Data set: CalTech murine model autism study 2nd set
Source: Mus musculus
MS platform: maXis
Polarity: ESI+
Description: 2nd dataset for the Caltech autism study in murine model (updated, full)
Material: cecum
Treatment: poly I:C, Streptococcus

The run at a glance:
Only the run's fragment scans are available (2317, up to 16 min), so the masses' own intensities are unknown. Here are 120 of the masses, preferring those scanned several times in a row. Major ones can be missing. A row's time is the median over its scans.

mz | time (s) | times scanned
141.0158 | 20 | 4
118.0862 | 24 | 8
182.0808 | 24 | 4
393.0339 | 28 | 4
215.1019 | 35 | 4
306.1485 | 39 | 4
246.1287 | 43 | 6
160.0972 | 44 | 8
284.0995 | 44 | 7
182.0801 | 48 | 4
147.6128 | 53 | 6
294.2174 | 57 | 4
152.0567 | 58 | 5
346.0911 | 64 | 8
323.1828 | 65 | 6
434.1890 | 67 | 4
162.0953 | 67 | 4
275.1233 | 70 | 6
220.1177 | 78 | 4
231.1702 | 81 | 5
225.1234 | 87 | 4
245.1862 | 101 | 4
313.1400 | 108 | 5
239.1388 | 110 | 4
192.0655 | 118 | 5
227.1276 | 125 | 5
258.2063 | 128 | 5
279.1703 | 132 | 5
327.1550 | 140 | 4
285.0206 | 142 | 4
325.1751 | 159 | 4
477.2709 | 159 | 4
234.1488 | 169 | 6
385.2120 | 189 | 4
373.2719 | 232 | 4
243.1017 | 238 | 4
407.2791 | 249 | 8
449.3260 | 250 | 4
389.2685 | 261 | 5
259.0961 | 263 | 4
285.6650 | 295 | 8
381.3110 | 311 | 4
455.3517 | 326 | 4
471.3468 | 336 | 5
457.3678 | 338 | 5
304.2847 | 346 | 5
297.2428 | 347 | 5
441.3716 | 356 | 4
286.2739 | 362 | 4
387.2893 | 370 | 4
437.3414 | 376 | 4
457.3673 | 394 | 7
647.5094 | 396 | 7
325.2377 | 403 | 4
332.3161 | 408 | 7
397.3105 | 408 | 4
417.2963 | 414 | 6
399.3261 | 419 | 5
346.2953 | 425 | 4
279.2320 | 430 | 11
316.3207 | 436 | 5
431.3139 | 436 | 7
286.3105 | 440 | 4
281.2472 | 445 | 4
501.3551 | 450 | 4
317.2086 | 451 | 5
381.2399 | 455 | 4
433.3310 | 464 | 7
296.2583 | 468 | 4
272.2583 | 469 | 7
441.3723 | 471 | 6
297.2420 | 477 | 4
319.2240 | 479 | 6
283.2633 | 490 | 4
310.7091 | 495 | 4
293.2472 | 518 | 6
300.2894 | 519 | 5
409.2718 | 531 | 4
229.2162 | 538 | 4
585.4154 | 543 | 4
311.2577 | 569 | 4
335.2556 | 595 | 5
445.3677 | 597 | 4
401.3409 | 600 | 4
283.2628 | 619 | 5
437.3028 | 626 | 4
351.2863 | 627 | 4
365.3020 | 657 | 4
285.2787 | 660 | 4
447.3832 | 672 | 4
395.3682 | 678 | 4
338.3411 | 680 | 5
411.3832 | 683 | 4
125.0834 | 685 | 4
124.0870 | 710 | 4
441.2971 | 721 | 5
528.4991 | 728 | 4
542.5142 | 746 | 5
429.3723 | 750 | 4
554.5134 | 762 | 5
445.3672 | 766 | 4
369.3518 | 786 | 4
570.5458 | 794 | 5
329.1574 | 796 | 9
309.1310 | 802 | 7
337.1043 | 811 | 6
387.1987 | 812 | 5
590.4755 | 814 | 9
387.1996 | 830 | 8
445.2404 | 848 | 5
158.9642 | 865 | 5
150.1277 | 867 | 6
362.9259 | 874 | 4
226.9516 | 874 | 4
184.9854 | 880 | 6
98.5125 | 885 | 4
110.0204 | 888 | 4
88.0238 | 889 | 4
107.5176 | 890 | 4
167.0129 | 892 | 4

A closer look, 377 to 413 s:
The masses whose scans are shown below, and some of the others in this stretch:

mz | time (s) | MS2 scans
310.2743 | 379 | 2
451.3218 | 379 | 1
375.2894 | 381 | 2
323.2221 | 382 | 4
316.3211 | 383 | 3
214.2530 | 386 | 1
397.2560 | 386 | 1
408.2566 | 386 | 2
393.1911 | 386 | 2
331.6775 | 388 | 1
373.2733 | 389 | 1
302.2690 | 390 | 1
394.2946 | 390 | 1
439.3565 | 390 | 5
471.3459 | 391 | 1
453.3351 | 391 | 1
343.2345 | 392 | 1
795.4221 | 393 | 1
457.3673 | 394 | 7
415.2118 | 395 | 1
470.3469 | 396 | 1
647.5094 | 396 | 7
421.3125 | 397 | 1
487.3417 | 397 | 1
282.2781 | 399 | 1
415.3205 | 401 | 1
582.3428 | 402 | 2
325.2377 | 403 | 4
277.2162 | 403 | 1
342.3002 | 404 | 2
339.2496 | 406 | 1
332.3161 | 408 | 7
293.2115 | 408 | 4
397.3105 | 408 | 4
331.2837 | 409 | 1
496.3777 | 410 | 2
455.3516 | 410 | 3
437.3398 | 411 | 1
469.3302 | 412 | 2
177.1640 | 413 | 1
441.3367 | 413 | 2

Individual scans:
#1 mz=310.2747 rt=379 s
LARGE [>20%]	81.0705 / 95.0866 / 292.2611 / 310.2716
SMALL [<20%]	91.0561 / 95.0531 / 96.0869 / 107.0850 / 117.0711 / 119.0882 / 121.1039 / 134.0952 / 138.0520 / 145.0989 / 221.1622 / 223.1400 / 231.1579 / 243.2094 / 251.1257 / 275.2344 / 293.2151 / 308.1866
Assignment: The ion is C19H36NO2+.

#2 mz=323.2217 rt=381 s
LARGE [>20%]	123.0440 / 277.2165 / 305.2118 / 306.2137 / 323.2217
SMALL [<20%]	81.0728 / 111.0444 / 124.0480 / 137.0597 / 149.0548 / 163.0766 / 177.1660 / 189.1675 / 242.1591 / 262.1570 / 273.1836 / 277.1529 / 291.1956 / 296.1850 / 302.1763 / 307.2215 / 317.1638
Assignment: Likely formula C19H30O4 ([M+H]+, ion C19H31O4+).
Structure candidates for C19H30O4 [M+H]+, most likely first:
  O=C(O)CCCCCCCCCCCCc1cc(O)cc(O)c1 (in silico): 0.17
  other: 0.83

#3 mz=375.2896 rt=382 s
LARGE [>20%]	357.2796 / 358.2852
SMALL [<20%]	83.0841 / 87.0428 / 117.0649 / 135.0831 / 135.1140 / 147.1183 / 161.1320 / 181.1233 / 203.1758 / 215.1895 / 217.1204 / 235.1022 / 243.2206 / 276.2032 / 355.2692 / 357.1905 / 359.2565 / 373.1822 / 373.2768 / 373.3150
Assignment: The ion is C24H39O3+. Likely class: Steroids and steroid derivatives.

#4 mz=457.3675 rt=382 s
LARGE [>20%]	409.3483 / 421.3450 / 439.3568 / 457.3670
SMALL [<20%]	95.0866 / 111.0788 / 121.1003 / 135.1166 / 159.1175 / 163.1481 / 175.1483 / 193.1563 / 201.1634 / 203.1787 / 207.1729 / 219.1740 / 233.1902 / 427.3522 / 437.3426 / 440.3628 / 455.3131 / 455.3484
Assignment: The ion is C30H49O3+.

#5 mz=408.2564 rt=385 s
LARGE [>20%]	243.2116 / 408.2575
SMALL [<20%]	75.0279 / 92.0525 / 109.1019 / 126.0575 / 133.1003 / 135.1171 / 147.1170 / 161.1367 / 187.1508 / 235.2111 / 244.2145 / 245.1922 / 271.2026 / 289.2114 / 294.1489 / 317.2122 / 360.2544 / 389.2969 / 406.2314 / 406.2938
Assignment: By mass alone: 147.1170 C11H15+, 135.1171 C10H15+. Formula: undetermined. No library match.

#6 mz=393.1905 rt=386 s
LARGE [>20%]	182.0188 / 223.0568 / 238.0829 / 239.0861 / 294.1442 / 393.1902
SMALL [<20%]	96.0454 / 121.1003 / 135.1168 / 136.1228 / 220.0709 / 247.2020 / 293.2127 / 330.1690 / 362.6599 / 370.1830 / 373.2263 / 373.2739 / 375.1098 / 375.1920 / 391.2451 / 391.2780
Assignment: By mass alone: 135.1168 C10H15+, 96.0454 C5H6NO+. Formula: undetermined. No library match.

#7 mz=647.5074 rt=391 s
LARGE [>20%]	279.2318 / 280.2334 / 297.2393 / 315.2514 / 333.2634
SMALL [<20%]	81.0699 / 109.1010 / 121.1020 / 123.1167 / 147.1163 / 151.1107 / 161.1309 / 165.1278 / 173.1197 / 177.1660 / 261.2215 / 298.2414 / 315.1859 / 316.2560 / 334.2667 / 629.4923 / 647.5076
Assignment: Tentative composition C36H71O9+. This scan alone may not settle the call.
Structure candidates for C36H70O9 [M+H]+, most likely first:
  O=C(O)CCCCCCCC(O)C(O)CCCCCCCCOC(=O)CCCCCCCC(O)C(O)CCCCCCCCO: 0.13
  other: 0.87

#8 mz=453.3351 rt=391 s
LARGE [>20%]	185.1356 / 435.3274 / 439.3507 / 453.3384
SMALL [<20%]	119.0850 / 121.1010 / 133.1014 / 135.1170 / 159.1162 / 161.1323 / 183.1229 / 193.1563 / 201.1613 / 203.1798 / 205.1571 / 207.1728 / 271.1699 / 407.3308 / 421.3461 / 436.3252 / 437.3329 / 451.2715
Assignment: Mass differences fit CH2O2 to 407.3308. Tentative composition C30H45O3+.

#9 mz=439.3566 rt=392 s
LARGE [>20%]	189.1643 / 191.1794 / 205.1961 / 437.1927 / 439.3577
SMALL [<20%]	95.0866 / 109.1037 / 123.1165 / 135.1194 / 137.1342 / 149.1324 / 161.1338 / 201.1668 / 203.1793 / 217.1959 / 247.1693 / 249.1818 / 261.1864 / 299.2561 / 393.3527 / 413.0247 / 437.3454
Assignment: The ion is C30H47O2+.

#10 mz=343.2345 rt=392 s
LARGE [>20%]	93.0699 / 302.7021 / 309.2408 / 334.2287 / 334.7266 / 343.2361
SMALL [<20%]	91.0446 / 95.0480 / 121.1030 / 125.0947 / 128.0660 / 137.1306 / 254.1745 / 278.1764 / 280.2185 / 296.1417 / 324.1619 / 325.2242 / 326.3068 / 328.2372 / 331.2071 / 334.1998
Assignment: Mass differences fit H2O to 325.2242. By mass alone: 93.0699 C7H9+. Formula: undetermined. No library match.

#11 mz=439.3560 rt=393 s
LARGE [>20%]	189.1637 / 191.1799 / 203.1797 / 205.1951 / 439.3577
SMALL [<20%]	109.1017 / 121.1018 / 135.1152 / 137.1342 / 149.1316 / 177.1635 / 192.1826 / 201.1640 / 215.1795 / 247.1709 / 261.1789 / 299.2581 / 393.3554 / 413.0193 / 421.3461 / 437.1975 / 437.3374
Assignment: Assigned product ions: 205.1951 C15H25+, 191.1799 C14H23+. The ion is C30H47O2+.

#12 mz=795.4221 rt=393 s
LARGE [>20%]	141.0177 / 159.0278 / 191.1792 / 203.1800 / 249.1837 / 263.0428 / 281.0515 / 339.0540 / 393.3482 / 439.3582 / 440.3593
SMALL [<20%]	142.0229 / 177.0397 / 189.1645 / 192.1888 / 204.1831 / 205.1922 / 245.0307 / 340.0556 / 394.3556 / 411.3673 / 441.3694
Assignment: Peaks explained: 439.3582 C30H47O2+, 203.1800 C15H23+. Tentatively Betavulgaroside IV, CC1(C)CCC2(C(=O)O)CCC3(C)C(=CCC4C5(C)CCC(OC6OC(C(=O)O)C(O)C(OC(OCC(=O)O)C(O)C(=O)O)C6O)C(C)(C)C5CCC43C)C2C1 or a related isomer (C41H62O15, [M+H]+).

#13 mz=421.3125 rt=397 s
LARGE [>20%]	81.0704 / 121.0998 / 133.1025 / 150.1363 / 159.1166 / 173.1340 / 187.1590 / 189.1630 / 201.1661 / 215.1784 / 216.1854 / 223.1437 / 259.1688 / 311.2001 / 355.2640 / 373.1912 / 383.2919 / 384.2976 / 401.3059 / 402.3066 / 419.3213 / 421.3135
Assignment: Mass differences fit HF to 401.3059. By mass alone: 159.1166 C12H15+, 81.0704 C6H9+. Formula: undetermined. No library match.

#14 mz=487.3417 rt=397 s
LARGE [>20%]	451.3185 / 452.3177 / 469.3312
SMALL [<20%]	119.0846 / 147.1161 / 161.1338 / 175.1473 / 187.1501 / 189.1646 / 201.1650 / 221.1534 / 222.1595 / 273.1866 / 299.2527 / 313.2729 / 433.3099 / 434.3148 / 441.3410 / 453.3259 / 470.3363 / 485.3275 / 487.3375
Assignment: Fragment formulas: 469.3312 C30H45O4+, 451.3185 C30H43O3+, 221.1534 C14H21O2+. The ion is C30H47O5+.

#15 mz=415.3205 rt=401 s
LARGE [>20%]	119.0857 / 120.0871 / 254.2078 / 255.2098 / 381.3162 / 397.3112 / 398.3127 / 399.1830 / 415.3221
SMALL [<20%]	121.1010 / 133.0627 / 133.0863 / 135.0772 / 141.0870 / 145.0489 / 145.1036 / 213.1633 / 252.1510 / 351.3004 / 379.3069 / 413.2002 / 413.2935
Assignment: Mass differences fit H2O to 397.3112. The ion is C27H43O3+.

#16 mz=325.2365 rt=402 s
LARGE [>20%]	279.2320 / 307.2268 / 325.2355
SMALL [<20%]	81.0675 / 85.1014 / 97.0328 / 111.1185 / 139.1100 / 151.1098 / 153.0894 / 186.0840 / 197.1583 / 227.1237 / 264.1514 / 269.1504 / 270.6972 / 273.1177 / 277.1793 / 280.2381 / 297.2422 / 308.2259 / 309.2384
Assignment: Mass differences fit H2O to 307.2268, CH2O2 to 279.2320. Tentative composition C19H33O4+.

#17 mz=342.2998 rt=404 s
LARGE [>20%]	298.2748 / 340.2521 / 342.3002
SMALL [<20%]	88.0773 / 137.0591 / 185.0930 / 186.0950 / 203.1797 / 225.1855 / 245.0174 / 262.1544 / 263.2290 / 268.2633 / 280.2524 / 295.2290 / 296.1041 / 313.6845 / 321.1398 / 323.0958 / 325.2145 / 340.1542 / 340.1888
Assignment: Tentative composition C20H40NO3+.

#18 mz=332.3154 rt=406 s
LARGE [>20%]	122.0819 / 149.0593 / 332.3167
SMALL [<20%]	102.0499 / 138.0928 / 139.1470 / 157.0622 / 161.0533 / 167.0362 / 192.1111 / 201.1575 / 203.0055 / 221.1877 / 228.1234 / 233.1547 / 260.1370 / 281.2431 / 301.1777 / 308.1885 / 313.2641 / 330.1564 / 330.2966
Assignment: Tentative composition C19H42NO3+. This scan alone may not settle the call.

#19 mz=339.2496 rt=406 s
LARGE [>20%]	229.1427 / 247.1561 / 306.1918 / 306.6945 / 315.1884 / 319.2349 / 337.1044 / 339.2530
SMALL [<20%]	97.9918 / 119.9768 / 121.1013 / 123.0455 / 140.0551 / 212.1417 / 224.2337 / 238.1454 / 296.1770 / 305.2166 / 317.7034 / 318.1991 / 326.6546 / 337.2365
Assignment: By mass alone: 121.1013 C9H13+. Formula: undetermined. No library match.

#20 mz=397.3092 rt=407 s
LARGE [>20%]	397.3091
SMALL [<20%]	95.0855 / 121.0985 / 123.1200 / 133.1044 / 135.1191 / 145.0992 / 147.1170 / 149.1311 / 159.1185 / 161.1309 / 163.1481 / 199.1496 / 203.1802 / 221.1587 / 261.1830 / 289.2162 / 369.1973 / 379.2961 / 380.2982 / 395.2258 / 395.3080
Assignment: Mass differences fit H2O to 379.2961. Tentative composition C27H41O2+.

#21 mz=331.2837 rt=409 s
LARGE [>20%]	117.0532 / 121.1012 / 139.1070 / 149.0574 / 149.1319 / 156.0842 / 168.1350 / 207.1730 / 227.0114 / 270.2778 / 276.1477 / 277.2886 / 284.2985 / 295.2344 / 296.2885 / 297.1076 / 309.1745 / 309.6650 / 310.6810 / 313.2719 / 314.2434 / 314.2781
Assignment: Mass differences fit H2O to 313.2719. Assigned product ions: 313.2719 C19H37O3+, 149.1319 C11H17+, 121.1012 C9H13+. Tentative composition C19H39O4+. Some main peaks are unassigned, so the spectrum may be mixed.

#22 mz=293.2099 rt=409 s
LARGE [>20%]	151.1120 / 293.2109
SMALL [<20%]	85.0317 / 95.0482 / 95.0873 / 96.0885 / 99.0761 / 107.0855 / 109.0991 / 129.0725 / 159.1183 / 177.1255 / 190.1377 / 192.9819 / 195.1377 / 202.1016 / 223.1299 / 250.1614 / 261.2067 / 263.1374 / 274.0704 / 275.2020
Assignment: Likely formula C18H28O3 ([M+H]+, ion C18H29O3+). This scan alone may not settle the call.
Structure candidates for C18H28O3 [M+H]+, most likely first:
  CCC=CCCOC(=O)CC1CCC(=O)C1CC=CCC: 0.31
  12,13(S)-EOTrE, CCC=CCC1OC1=CC=CCCCCCCCC(=O)O: 0.08
  other: 0.61

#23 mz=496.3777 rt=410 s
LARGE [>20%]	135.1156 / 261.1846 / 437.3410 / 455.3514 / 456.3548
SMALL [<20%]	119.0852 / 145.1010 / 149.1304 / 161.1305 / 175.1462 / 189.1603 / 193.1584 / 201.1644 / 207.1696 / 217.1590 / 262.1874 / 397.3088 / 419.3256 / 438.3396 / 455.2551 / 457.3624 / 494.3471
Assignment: Tentative composition C32H50NO3+. Another ion of the same compound would help confirm this.

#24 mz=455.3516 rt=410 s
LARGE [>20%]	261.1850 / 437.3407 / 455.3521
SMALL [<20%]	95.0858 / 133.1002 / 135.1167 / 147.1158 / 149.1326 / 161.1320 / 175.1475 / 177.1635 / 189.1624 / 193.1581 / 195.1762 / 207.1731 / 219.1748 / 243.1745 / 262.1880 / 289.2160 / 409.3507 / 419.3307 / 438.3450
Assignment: The ion is C30H47O3+. Likely class: Prenol lipids.

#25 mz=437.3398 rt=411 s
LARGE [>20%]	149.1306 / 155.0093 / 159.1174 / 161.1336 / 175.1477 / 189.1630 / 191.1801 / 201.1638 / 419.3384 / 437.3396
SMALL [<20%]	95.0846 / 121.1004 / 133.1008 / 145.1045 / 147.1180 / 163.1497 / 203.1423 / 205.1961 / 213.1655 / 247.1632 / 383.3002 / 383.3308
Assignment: Assigned product ions: 201.1638 C15H21+, 189.1630 C14H21+, 175.1477 C13H19+, 161.1336 C12H17+. The ion is C30H45O2+.

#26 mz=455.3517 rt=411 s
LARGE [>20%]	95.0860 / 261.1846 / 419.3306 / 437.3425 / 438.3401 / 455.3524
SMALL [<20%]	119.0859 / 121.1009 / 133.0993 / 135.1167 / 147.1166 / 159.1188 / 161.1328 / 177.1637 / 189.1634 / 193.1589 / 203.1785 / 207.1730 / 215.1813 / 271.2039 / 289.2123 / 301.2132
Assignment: Fragments: 437.3425 C30H45O2+, 419.3306 C30H43O+, 261.1846 C17H25O2+, 95.0860 C7H11+. The ion is C30H47O3+.

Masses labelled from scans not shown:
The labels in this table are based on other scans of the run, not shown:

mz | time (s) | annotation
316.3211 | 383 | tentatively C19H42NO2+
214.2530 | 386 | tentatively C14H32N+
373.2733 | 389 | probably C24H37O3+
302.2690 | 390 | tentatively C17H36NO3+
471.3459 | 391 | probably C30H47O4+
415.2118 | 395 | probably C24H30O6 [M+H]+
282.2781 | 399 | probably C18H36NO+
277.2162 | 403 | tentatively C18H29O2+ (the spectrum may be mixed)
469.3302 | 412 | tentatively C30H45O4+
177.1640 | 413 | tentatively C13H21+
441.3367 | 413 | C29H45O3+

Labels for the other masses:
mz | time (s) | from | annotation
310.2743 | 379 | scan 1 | C19H36NO2+
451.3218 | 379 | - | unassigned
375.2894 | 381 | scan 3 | C24H39O3+
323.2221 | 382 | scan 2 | probably C19H30O4 [M+H]+
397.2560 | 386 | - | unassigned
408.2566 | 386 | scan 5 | unassigned
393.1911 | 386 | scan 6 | unassigned
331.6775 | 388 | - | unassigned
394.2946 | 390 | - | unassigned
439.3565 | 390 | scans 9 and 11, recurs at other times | C30H47O2+ (perhaps background, or a peak's tail)
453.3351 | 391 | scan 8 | tentatively C30H45O3+
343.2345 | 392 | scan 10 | unassigned
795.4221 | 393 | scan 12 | tentatively Betavulgaroside IV or an isomer, C41H62O15 [M+H]+
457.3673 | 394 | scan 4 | C30H49O3+
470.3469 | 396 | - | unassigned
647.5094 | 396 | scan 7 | tentatively C36H71O9+
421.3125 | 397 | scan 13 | unassigned
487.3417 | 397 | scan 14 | C30H47O5+
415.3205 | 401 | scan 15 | probably C27H43O3+
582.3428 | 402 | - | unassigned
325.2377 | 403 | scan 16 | tentatively C19H33O4+
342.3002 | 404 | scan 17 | tentatively C20H40NO3+
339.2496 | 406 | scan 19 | unassigned
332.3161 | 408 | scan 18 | tentatively C19H42NO3+
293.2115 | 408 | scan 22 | probably C18H28O3 [M+H]+
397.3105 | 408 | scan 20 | tentatively C27H41O2+
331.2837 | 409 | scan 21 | tentatively C19H39O4+ (the spectrum may be mixed)
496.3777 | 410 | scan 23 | tentatively C32H50NO3+
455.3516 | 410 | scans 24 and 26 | C30H47O3+
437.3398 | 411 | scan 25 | C30H45O2+